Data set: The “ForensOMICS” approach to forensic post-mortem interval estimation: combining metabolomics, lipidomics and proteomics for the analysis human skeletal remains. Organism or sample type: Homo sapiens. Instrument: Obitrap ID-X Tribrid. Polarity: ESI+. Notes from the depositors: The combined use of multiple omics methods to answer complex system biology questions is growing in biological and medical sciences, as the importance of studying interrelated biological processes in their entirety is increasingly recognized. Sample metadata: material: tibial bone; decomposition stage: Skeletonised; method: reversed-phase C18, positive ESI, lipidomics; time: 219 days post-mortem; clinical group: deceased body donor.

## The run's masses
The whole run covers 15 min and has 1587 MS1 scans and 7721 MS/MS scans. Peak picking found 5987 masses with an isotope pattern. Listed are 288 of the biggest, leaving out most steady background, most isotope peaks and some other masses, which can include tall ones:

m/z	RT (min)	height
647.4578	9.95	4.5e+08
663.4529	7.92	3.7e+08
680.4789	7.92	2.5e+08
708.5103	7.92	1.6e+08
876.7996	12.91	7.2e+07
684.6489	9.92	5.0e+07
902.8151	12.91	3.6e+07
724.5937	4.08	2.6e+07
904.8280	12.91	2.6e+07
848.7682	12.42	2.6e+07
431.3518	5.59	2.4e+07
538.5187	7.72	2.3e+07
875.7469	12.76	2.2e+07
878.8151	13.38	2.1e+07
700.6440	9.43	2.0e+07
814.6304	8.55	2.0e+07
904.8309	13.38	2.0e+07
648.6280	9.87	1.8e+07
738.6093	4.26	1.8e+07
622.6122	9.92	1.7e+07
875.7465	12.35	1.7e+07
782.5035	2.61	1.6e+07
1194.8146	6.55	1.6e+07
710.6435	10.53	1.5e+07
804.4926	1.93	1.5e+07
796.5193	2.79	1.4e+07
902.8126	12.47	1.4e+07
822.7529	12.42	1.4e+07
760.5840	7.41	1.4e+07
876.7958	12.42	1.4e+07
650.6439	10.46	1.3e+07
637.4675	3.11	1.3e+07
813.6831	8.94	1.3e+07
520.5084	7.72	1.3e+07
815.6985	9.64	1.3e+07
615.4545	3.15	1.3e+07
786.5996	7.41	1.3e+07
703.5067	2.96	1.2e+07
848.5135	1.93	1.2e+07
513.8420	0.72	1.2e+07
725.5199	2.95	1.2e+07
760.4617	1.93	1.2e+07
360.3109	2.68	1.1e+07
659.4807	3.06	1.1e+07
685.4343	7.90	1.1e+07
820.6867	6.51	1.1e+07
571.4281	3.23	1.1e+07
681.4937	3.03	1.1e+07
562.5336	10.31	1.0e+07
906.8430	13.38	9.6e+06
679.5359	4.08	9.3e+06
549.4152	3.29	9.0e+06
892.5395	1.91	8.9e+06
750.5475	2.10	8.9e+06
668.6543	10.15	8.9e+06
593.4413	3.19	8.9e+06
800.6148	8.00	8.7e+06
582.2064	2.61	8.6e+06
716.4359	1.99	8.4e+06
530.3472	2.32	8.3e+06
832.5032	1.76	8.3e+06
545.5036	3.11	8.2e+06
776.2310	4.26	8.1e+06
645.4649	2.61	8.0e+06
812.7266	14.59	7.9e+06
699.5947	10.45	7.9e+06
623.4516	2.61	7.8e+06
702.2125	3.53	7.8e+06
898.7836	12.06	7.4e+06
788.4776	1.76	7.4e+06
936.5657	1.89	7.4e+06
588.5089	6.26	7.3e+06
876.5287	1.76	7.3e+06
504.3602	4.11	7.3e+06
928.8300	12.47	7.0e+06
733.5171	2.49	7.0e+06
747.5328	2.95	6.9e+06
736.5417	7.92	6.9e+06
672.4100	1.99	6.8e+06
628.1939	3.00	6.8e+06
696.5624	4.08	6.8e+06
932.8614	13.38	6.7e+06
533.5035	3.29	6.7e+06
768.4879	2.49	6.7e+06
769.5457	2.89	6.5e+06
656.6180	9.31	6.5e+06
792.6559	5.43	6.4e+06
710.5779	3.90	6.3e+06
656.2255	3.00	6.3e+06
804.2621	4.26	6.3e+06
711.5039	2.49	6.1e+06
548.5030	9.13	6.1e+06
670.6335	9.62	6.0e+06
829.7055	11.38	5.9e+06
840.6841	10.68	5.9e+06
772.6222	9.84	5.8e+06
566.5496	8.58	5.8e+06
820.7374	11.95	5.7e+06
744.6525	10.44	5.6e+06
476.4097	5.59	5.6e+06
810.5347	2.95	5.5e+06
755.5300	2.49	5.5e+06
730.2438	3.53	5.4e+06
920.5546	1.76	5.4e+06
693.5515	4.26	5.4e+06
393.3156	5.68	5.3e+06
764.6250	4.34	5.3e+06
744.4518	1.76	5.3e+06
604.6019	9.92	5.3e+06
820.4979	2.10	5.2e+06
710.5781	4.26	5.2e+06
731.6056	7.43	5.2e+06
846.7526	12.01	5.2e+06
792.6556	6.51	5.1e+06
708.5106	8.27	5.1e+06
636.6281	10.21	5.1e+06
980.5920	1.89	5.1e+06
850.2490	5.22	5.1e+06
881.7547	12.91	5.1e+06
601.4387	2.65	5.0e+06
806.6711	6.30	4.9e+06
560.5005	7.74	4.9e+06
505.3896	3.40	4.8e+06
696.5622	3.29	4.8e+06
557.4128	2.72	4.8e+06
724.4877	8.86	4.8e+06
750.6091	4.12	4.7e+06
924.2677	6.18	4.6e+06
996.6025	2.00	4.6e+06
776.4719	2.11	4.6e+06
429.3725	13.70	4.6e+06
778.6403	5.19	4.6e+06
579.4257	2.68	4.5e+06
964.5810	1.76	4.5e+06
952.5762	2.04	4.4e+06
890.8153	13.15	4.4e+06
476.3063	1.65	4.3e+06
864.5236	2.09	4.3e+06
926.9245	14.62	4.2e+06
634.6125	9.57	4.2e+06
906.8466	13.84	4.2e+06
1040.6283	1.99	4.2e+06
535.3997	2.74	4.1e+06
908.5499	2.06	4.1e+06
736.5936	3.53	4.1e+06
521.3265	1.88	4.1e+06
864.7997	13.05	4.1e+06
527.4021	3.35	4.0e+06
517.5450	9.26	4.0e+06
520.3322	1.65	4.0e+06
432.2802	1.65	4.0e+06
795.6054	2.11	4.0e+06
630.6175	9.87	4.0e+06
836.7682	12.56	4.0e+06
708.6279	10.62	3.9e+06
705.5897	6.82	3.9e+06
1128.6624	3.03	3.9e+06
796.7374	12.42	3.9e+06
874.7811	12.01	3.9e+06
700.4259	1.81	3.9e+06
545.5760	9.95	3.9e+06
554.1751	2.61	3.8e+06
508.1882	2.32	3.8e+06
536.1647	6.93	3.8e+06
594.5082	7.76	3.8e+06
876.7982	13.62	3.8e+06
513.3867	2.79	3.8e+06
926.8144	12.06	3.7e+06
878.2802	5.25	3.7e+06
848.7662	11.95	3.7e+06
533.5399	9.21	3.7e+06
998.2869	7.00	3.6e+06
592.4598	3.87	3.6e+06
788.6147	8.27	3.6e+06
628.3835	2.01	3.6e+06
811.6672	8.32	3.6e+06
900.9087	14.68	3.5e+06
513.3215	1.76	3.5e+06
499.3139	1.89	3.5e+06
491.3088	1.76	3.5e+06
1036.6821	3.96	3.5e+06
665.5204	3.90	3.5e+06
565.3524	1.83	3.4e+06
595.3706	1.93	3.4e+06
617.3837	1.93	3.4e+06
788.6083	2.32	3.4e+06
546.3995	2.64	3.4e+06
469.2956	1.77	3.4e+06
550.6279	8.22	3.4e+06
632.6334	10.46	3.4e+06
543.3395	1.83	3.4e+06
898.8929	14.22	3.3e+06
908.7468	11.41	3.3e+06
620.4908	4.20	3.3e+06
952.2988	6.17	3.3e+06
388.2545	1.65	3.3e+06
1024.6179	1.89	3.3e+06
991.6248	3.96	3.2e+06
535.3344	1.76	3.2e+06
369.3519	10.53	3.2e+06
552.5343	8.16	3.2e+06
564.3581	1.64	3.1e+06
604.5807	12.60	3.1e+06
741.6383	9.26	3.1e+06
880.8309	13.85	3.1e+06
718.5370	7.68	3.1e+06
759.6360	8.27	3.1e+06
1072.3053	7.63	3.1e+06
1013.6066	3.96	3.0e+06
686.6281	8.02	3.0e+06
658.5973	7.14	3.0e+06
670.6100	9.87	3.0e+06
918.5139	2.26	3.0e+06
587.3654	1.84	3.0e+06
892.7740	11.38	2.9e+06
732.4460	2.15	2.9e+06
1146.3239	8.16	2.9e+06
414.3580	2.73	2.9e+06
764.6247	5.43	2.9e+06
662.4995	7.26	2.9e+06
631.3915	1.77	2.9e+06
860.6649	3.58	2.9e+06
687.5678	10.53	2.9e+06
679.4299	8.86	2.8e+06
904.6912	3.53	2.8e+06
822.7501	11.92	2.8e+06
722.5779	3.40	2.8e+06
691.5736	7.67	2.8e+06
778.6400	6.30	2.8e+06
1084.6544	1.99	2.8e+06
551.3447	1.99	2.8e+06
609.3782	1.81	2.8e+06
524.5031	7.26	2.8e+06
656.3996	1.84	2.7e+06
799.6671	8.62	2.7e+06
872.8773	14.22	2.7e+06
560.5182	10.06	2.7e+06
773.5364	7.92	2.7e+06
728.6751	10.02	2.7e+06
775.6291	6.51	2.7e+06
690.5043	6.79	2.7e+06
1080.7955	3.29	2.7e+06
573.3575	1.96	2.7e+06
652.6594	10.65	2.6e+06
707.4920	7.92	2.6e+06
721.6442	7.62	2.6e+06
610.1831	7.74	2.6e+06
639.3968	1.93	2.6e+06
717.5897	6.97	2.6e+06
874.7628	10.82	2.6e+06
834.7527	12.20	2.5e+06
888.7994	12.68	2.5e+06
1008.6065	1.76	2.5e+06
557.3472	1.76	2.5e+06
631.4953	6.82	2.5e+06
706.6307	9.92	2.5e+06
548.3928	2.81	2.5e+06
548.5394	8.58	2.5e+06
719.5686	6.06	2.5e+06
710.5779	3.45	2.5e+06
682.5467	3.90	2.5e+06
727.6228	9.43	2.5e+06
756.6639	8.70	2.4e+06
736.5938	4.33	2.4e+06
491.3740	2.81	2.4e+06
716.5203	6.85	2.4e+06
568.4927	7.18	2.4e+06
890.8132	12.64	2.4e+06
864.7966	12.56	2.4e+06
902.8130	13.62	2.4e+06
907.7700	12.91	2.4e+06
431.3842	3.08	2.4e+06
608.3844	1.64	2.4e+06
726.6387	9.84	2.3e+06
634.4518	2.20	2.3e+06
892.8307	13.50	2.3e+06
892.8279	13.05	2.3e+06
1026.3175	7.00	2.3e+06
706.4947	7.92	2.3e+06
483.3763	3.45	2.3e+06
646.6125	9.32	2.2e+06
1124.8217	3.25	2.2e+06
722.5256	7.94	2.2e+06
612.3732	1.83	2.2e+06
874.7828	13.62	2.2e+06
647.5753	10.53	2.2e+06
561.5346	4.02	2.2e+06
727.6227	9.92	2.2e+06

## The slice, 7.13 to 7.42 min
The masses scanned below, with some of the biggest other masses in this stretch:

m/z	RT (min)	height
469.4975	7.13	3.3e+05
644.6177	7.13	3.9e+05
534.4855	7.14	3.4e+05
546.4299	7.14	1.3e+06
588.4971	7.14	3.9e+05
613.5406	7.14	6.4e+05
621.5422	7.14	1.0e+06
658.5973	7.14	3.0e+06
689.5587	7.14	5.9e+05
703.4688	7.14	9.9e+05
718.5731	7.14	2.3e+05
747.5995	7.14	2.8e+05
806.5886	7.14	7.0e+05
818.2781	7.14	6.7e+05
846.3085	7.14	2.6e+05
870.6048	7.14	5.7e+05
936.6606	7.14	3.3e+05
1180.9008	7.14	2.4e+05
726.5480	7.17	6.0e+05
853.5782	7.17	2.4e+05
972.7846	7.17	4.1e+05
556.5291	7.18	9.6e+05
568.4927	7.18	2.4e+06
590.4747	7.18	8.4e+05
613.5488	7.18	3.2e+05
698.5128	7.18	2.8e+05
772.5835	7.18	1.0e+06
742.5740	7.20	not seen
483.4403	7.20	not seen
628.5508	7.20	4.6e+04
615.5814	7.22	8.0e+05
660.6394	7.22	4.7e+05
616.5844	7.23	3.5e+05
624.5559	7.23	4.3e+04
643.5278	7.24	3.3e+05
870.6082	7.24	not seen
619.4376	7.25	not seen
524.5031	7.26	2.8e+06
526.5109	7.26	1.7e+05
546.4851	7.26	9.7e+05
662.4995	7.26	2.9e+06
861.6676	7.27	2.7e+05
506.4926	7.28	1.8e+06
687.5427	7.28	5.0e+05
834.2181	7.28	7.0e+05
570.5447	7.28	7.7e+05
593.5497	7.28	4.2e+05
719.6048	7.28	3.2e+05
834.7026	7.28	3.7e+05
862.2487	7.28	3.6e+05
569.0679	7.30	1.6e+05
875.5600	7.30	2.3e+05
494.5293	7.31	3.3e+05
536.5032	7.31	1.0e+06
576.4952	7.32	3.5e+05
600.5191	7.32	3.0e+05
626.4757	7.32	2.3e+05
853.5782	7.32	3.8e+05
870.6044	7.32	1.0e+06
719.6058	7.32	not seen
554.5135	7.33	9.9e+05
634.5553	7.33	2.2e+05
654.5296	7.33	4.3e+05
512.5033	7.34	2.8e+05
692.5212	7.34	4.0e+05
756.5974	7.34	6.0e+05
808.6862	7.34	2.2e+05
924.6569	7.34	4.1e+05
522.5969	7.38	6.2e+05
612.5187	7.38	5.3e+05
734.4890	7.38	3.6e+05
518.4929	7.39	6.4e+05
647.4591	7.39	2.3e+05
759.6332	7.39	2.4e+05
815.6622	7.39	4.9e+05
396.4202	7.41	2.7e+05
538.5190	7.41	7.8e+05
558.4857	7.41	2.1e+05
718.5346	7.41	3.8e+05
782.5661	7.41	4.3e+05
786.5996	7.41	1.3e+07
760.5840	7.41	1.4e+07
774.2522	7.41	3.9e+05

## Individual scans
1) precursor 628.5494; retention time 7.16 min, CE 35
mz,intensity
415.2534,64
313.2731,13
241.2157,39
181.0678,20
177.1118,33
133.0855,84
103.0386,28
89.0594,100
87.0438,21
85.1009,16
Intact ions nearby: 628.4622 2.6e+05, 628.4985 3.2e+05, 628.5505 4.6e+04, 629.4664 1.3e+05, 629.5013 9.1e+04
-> Tentative composition C37H74NO6+. The spectrum may be mixed.

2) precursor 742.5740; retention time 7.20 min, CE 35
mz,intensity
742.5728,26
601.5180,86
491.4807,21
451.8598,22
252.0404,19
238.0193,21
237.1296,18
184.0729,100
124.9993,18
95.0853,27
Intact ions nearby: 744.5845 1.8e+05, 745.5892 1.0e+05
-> Assigned product ions: 601.5180 C39H69O4+, 184.0729 C5H15NO4P+. ether phosphatidylcholine; PC O-34:3; C42H80NO7P; [M+H]+.

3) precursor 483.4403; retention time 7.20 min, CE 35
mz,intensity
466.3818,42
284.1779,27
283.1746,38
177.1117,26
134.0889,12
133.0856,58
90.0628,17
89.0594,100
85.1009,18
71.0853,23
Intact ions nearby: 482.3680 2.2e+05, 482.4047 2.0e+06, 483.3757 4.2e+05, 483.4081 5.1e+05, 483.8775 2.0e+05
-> Fragments with one fitting formula: 89.0594 C4H9O2+, 85.1009 C6H13+, 71.0853 C5H11+.

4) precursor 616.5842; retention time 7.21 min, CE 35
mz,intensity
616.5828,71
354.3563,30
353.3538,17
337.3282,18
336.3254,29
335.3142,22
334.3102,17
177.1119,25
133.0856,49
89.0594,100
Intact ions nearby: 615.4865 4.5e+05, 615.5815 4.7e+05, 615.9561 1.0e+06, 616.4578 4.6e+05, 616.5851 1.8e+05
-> Fragments with one fitting formula: 89.0594 C4H9O2+. The spectrum may be mixed.

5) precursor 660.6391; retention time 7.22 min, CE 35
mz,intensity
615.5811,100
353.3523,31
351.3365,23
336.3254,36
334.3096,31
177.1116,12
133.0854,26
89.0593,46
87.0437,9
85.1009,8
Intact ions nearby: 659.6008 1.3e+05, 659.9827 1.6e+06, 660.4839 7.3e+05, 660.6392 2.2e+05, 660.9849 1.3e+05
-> Precursor loses C2H7N to 615.5811. Fragments with one fitting formula: 89.0593 C4H9O2+, 87.0437 C4H7O2+, 85.1009 C6H13+. The spectrum may be mixed.

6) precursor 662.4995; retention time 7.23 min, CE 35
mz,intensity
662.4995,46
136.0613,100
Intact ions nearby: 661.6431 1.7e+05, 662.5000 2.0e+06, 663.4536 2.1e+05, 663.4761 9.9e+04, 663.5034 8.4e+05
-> Tentative composition C40H64N5O3+.

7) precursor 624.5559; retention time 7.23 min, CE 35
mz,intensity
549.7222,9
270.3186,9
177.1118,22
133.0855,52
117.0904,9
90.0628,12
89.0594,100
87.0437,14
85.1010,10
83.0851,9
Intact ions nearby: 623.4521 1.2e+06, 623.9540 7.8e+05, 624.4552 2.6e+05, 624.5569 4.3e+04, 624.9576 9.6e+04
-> Fragments with one fitting formula: 117.0904 C6H13O2+, 89.0594 C4H9O2+, 87.0437 C4H7O2+, 85.1010 C6H13+, 83.0851 C6H11+. The spectrum may be mixed.

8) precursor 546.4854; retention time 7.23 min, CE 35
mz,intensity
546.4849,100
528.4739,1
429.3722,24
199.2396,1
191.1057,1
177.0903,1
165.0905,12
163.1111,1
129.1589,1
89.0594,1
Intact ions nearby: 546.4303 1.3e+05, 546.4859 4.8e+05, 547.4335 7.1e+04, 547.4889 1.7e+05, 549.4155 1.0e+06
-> Ion formula C33H65NNaO3+; adduct and structure open. Another ion of the same compound would help confirm this.

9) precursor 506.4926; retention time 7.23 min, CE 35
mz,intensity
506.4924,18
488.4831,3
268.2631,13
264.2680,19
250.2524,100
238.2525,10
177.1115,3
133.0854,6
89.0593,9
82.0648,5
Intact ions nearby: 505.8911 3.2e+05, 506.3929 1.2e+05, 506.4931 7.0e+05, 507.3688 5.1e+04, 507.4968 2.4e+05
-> Fragments: 268.2631 C17H34NO+, 264.2680 C18H34N+, 250.2524 C17H32N+, 238.2525 C16H32N+, 82.0648 C5H8N+. Ion formula C33H64NO2+; adduct and structure open. Class: Sphingolipids.

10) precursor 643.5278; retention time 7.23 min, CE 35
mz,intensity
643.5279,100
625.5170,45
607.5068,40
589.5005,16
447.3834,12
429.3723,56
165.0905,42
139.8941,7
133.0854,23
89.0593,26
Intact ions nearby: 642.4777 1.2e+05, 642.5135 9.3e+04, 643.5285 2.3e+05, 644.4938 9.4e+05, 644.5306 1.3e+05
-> Fragment formulas: 625.5170 C41H69O4+, 429.3723 C29H49O2+, 165.0905 C10H13O2+. Likely formula C41H70O5 ([M+H]+, ion C41H71O5+).

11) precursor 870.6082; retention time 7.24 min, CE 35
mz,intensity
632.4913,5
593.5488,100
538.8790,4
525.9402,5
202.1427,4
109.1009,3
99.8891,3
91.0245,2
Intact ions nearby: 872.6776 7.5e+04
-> Peaks explained: 593.5488 C38H73O4+, 202.1427 C10H20NO3+. Level 3: PI 35:0 | C44H85O13P | [M+NH4]+.

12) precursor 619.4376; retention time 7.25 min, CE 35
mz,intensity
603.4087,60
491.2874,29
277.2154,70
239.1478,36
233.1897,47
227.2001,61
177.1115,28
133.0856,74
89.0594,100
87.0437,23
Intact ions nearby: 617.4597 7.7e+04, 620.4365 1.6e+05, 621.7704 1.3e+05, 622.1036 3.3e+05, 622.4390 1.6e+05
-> Fragments with one fitting formula: 89.0594 C4H9O2+, 87.0437 C4H7O2+.

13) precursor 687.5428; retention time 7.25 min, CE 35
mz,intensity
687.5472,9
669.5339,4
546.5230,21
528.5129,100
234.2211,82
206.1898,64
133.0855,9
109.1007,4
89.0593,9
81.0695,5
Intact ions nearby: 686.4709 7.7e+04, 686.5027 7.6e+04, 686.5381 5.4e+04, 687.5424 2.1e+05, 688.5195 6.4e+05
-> Assigned ions: 546.5230 C36H68NO2+, 528.5129 C36H66NO+, 234.2211 C16H28N+, 206.1898 C14H24N+. Likely the lipid PE-Cer 36:2;O2 (C38H75N2O6P, [M+H]+).

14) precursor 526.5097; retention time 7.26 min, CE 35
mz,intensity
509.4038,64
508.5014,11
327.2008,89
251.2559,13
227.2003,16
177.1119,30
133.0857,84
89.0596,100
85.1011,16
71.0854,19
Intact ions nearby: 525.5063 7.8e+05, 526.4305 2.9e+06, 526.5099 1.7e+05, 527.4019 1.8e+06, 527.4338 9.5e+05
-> Likely the lipid Cer 33:1;O2 (C33H65NO3, [M+H]+). The selected precursor is its M+2 isotope peak. The spectrum may be mixed.

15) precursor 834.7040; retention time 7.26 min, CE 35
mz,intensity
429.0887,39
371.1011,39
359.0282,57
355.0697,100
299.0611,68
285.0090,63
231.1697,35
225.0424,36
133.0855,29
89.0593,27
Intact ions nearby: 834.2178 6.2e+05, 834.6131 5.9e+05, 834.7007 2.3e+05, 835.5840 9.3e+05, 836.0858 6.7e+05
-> Fragments with one fitting formula: 89.0593 C4H9O2+. The spectrum may be mixed.

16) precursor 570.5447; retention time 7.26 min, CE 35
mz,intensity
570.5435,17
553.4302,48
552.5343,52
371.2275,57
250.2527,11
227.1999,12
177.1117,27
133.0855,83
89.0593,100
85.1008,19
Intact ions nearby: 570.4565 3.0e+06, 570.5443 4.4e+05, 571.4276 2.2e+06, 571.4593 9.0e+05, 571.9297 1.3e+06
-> Peaks explained: 552.5343 C35H70NO3+, 227.1999 C14H27O2+, 85.1008 C6H13+. Tentatively the lipid Cer 35:0;O3 (C35H71NO4, [M+H]+). The spectrum may be mixed.

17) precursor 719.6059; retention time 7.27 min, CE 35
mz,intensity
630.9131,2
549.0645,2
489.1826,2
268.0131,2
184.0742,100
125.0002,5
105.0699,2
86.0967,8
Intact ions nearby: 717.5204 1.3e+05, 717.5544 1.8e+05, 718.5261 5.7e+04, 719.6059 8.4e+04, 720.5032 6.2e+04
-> Fragment formulas: 125.0002 C2H6O4P+, 86.0967 C5H12N+. SM 35:0;O2, C40H83N2O6P, [M+H]+; sphingomyelin by its class-specific fragments. Only the total of carbons and double bonds is known.

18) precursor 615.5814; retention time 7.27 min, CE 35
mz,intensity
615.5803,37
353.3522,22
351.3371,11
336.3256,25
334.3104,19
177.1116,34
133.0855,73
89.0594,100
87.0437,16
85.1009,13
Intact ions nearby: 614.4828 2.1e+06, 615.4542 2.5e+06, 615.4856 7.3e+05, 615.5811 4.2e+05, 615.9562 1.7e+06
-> Fragments with one fitting formula: 89.0594 C4H9O2+, 87.0437 C4H7O2+, 85.1009 C6H13+. The spectrum may be mixed.

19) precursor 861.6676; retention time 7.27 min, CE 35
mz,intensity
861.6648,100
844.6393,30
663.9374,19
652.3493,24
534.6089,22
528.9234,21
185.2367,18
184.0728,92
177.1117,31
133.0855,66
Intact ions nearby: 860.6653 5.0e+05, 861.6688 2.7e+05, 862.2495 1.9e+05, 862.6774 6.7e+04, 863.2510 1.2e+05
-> Precursor loses NH3 to 844.6393.

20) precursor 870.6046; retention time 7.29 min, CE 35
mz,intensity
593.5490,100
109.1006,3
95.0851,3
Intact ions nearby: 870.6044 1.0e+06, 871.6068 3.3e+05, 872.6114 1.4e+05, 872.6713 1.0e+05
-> Lipid: PI 35:0 (C44H85O13P, [M+NH4]+). Sum composition; the individual chains are not resolved.

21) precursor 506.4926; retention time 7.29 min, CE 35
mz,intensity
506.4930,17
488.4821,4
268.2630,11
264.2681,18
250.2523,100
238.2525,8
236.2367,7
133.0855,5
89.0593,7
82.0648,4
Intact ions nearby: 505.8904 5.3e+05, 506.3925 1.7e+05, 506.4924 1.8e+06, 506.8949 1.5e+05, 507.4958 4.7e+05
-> Fragment formulas: 268.2630 C17H34NO+, 264.2681 C18H34N+, 250.2523 C17H32N+, 238.2525 C16H32N+, 236.2367 C16H30N+, 82.0648 C5H8N+. Ion formula C33H64NO2+; adduct and structure open. Class: Sphingolipids.

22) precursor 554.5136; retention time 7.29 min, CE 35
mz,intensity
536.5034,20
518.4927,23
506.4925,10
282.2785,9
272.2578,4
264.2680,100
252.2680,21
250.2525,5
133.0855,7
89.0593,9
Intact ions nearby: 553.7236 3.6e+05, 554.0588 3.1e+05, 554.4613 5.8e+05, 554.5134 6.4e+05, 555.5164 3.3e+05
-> Assigned product ions: 536.5034 C34H66NO3+, 518.4927 C34H64NO2+, 506.4925 C33H64NO2+, 282.2785 C18H36NO+, 264.2680 C18H34N+, 252.2680 C17H34N+. Likely formula C34H67NO4 ([M+H]+, ion C34H68NO4+).

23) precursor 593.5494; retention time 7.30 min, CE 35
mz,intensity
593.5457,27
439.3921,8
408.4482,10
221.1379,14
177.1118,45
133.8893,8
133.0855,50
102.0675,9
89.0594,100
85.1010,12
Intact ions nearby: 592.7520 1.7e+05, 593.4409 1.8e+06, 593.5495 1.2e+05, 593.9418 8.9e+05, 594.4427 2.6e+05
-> Tentative composition C38H73O4+. The spectrum may be mixed.

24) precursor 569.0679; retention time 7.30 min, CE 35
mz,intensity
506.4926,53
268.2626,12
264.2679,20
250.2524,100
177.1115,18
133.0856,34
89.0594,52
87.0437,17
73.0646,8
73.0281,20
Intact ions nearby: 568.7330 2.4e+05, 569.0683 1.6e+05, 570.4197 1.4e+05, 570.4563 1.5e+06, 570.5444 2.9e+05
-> Fragments with one fitting formula: 89.0594 C4H9O2+, 87.0437 C4H7O2+, 73.0646 C4H9O+, 73.0281 C3H5O2+. The spectrum may be mixed.

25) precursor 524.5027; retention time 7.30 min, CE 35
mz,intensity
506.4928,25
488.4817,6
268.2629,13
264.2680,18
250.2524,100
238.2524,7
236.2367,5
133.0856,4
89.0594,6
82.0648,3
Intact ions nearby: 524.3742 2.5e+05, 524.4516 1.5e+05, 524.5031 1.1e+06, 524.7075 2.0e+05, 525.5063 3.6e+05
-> Likely formula C33H65NO3 ([M+H]+, ion C33H66NO3+).

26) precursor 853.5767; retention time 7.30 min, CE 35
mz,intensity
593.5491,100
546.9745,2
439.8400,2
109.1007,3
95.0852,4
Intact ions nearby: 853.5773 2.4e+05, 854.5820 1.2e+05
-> Comes out with scan 20, and together they fit one molecule, C44H85O13P, as [M+NH4]+ there and [M+H]+ here. That would make the ion C44H86O13P+.

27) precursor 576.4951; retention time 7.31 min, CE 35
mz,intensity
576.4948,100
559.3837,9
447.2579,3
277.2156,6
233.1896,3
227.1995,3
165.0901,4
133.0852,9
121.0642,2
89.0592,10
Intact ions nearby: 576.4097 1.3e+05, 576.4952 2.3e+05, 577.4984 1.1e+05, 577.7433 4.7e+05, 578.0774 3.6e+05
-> Appears at about the same time as scan 22, and together they fit one molecule, C34H67NO4, as [M+H]+ there and [M+Na]+ here. Likely the lipid Cer 34:1;O3 (C34H67NO4, [M+Na]+). Another ion of the same compound would help confirm this.

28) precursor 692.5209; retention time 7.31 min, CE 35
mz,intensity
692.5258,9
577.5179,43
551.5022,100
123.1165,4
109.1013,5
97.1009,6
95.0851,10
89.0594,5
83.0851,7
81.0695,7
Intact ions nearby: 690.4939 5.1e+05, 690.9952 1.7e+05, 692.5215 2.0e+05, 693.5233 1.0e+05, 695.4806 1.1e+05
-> Fragment formulas: 551.5022 C35H67O4+, 109.1013 C8H13+, 97.1009 C7H13+, 95.0851 C7H11+, 83.0851 C6H11+, 81.0695 C6H9+. [M+H]+ of PE 32:0, C37H74NO8P (rule-based lipid annotation).

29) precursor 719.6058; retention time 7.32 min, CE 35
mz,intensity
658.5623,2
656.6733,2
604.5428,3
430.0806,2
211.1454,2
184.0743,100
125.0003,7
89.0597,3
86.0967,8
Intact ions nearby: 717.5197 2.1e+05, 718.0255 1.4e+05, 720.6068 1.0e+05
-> Peaks explained: 125.0003 C2H6O4P+, 86.0967 C5H12N+. SM 35:0;O2, C40H83N2O6P, [M+H]+; sphingomyelin by its class-specific fragments. Sum composition; the individual chains are not resolved.

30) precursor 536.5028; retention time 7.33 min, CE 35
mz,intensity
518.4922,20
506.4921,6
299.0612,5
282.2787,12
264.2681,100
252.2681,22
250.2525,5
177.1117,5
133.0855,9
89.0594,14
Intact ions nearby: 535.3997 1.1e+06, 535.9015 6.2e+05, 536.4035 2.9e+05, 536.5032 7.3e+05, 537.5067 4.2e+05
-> Appears at about the same time as scan 22, and the two masses fit one molecule, C34H67NO4, as [M+H]+ there and [M+H-H2O]+ here. The ion is then C34H66NO3+.

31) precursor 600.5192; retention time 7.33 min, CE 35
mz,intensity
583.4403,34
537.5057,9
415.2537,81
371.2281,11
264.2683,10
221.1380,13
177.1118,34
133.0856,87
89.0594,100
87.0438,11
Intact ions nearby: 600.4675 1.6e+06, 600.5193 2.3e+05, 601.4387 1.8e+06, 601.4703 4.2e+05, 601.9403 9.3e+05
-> Fragments with one fitting formula: 89.0594 C4H9O2+, 87.0438 C4H7O2+. The spectrum may be mixed.

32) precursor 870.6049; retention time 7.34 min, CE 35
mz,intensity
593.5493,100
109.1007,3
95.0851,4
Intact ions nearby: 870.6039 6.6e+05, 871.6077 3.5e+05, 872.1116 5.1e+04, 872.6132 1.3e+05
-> phosphatidylinositol; PI 35:0; C44H85O13P; [M+NH4]+.

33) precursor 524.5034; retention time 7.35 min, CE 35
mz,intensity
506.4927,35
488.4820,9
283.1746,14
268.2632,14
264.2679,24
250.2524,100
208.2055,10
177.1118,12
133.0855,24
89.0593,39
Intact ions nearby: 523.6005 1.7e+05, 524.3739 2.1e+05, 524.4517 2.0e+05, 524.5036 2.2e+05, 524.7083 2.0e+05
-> Fragment formulas: 506.4927 C33H64NO2+, 250.2524 C17H32N+. Likely formula C33H65NO3 ([M+H]+, ion C33H66NO3+). Class: Sphingolipids.

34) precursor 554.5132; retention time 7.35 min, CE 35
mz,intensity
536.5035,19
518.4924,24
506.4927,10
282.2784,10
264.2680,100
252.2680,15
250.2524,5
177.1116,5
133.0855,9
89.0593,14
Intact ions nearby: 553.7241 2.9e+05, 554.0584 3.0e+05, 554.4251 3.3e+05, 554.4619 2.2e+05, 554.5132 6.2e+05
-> Appears at about the same time as scan 27, and the two masses fit one molecule, C34H67NO4, as [M+Na]+ there and [M+H]+ here. That would make the ion C34H68NO4+.

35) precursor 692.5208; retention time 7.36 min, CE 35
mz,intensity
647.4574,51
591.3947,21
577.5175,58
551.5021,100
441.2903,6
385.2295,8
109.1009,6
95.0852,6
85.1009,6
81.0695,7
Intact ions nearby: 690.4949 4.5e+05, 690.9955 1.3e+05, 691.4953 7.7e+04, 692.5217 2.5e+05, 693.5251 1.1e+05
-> Peaks explained: 551.5021 C35H67O4+, 81.0695 C6H9+. Fragments are those of a phosphatidylethanolamine. Mass fits PE 32:0, C37H74NO8P, as [M+H]+. Sum composition; the individual chains are not resolved.

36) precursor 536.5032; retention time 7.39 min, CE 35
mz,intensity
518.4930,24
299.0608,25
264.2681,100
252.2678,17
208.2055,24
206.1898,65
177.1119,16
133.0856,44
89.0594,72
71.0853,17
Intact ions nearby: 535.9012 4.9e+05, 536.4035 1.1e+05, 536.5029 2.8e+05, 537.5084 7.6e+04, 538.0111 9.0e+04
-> Appears at about the same time as scan 22, and together they fit one molecule, C34H67NO4, as [M+H]+ there and [M+H-H2O]+ here. So this ion is probably C34H66NO3+.

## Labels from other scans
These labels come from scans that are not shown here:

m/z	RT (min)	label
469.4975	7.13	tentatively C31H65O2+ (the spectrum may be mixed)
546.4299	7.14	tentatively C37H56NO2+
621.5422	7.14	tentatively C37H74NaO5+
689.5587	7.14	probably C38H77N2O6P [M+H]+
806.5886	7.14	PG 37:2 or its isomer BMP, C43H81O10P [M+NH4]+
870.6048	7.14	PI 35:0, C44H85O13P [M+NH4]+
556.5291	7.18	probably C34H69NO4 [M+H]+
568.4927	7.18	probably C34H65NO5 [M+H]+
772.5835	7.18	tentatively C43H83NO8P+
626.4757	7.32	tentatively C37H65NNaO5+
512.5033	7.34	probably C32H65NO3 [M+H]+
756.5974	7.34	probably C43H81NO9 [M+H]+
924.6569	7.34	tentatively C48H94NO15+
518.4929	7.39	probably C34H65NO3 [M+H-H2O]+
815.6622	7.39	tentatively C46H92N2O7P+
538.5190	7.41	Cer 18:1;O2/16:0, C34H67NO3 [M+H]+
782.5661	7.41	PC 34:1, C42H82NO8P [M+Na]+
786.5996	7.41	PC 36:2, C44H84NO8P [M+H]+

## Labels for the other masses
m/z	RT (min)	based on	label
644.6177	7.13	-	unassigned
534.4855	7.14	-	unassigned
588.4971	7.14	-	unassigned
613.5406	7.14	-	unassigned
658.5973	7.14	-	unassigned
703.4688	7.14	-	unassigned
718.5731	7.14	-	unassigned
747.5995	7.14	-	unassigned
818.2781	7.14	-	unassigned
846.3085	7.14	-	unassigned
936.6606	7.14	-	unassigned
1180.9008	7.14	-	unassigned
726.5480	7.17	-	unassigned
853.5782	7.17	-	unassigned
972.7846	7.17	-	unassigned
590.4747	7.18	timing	probably [M+Na]+ of the molecule that gives 568.4927 (C34H65NO5)
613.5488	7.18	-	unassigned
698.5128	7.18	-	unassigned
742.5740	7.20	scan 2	PC O-34:3, C42H80NO7P [M+H]+ (not in the survey scan, so doubtful)
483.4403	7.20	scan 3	unassigned
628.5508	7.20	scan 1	tentatively C37H74NO6+ (the spectrum may be mixed)
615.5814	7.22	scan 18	unassigned
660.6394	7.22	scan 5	unassigned
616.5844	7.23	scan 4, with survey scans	probably an isotope peak of 615.5814
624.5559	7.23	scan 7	unassigned
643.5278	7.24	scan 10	probably C41H70O5 [M+H]+
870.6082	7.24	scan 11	PI 35:0, C44H85O13P [M+NH4]+ (not in the survey scan, so doubtful)
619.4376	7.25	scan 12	unassigned
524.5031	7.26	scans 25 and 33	probably C33H65NO3 [M+H]+
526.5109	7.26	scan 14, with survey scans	probably an isotope peak of 524.5031
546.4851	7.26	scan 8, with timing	probably [M+Na]+ of the molecule that gives 524.5031 (C33H65NO3)
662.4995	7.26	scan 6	tentatively C40H64N5O3+
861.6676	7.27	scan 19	unassigned
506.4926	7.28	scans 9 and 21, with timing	probably [M+H-H2O]+ of the molecule that gives 524.5031 (C33H65NO3)
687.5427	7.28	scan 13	likely PE-Cer 36:2;O2, C38H75N2O6P [M+H]+
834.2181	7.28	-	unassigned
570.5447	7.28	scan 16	tentatively Cer 35:0;O3, C35H71NO4 [M+H]+ (the spectrum may be mixed)
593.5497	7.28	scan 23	tentatively C38H73O4+ (the spectrum may be mixed)
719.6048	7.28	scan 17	SM 35:0;O2, C40H83N2O6P [M+H]+
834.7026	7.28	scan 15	unassigned
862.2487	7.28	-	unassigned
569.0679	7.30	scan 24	unassigned
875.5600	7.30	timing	probably [M+Na]+ of the molecule that gives 870.6044 (PI 35:0)
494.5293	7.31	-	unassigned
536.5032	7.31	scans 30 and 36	probably C34H65NO3 [M+H]+
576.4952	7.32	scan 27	likely Cer 34:1;O3, C34H67NO4 [M+Na]+
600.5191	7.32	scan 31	unassigned
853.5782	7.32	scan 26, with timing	probably [M+H]+ of the molecule that gives 870.6044 (PI 35:0)
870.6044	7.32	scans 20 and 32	PI 35:0, C44H85O13P [M+NH4]+
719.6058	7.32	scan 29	SM 35:0;O2, C40H83N2O6P [M+H]+ (not in the survey scan, so doubtful)
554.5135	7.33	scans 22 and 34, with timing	probably [M+H]+ of the molecule that gives 576.4952 (likely Cer 34:1;O3)
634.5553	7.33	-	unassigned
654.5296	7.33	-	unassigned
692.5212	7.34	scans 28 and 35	PE 32:0, C37H74NO8P [M+H]+
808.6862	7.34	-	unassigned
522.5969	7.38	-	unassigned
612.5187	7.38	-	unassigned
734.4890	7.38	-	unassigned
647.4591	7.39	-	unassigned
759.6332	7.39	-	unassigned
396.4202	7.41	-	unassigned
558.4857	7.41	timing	probably [M+Na]+ of the molecule that gives 518.4929 (C34H65NO3)
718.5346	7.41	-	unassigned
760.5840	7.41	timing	probably [M+H]+ of the molecule that gives 782.5661 (PC 34:1)
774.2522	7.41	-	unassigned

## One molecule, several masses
- At 7.18 min, 2 masses probably come from one molecule, C34H65NO5: 568.4927 [M+H]+ and 590.4747 [M+Na]+.
- At 7.26 min, 3 masses probably come from one molecule, C33H65NO3: 524.5031 [M+H]+, 546.4851 [M+Na]+ and 506.4926 [M+H-H2O]+.
- At 7.32 min, 3 masses probably come from one molecule, PI 35:0 (C44H85O13P): 870.6044 [M+NH4]+, 853.5782 [M+H]+ and 875.5600 [M+Na]+.
- At 7.32 min, 2 masses probably come from one molecule, likely Cer 34:1;O3 (C34H67NO4): 576.4952 [M+Na]+ and 554.5135 [M+H]+.
- At 7.39 min, 2 masses probably come from one molecule, C34H65NO3: 518.4929 [M+H-H2O]+ and 558.4857 [M+Na]+.
- At 7.41 min, 2 masses probably come from one molecule, PC 34:1 (C42H82NO8P): 782.5661 [M+Na]+ and 760.5840 [M+H]+.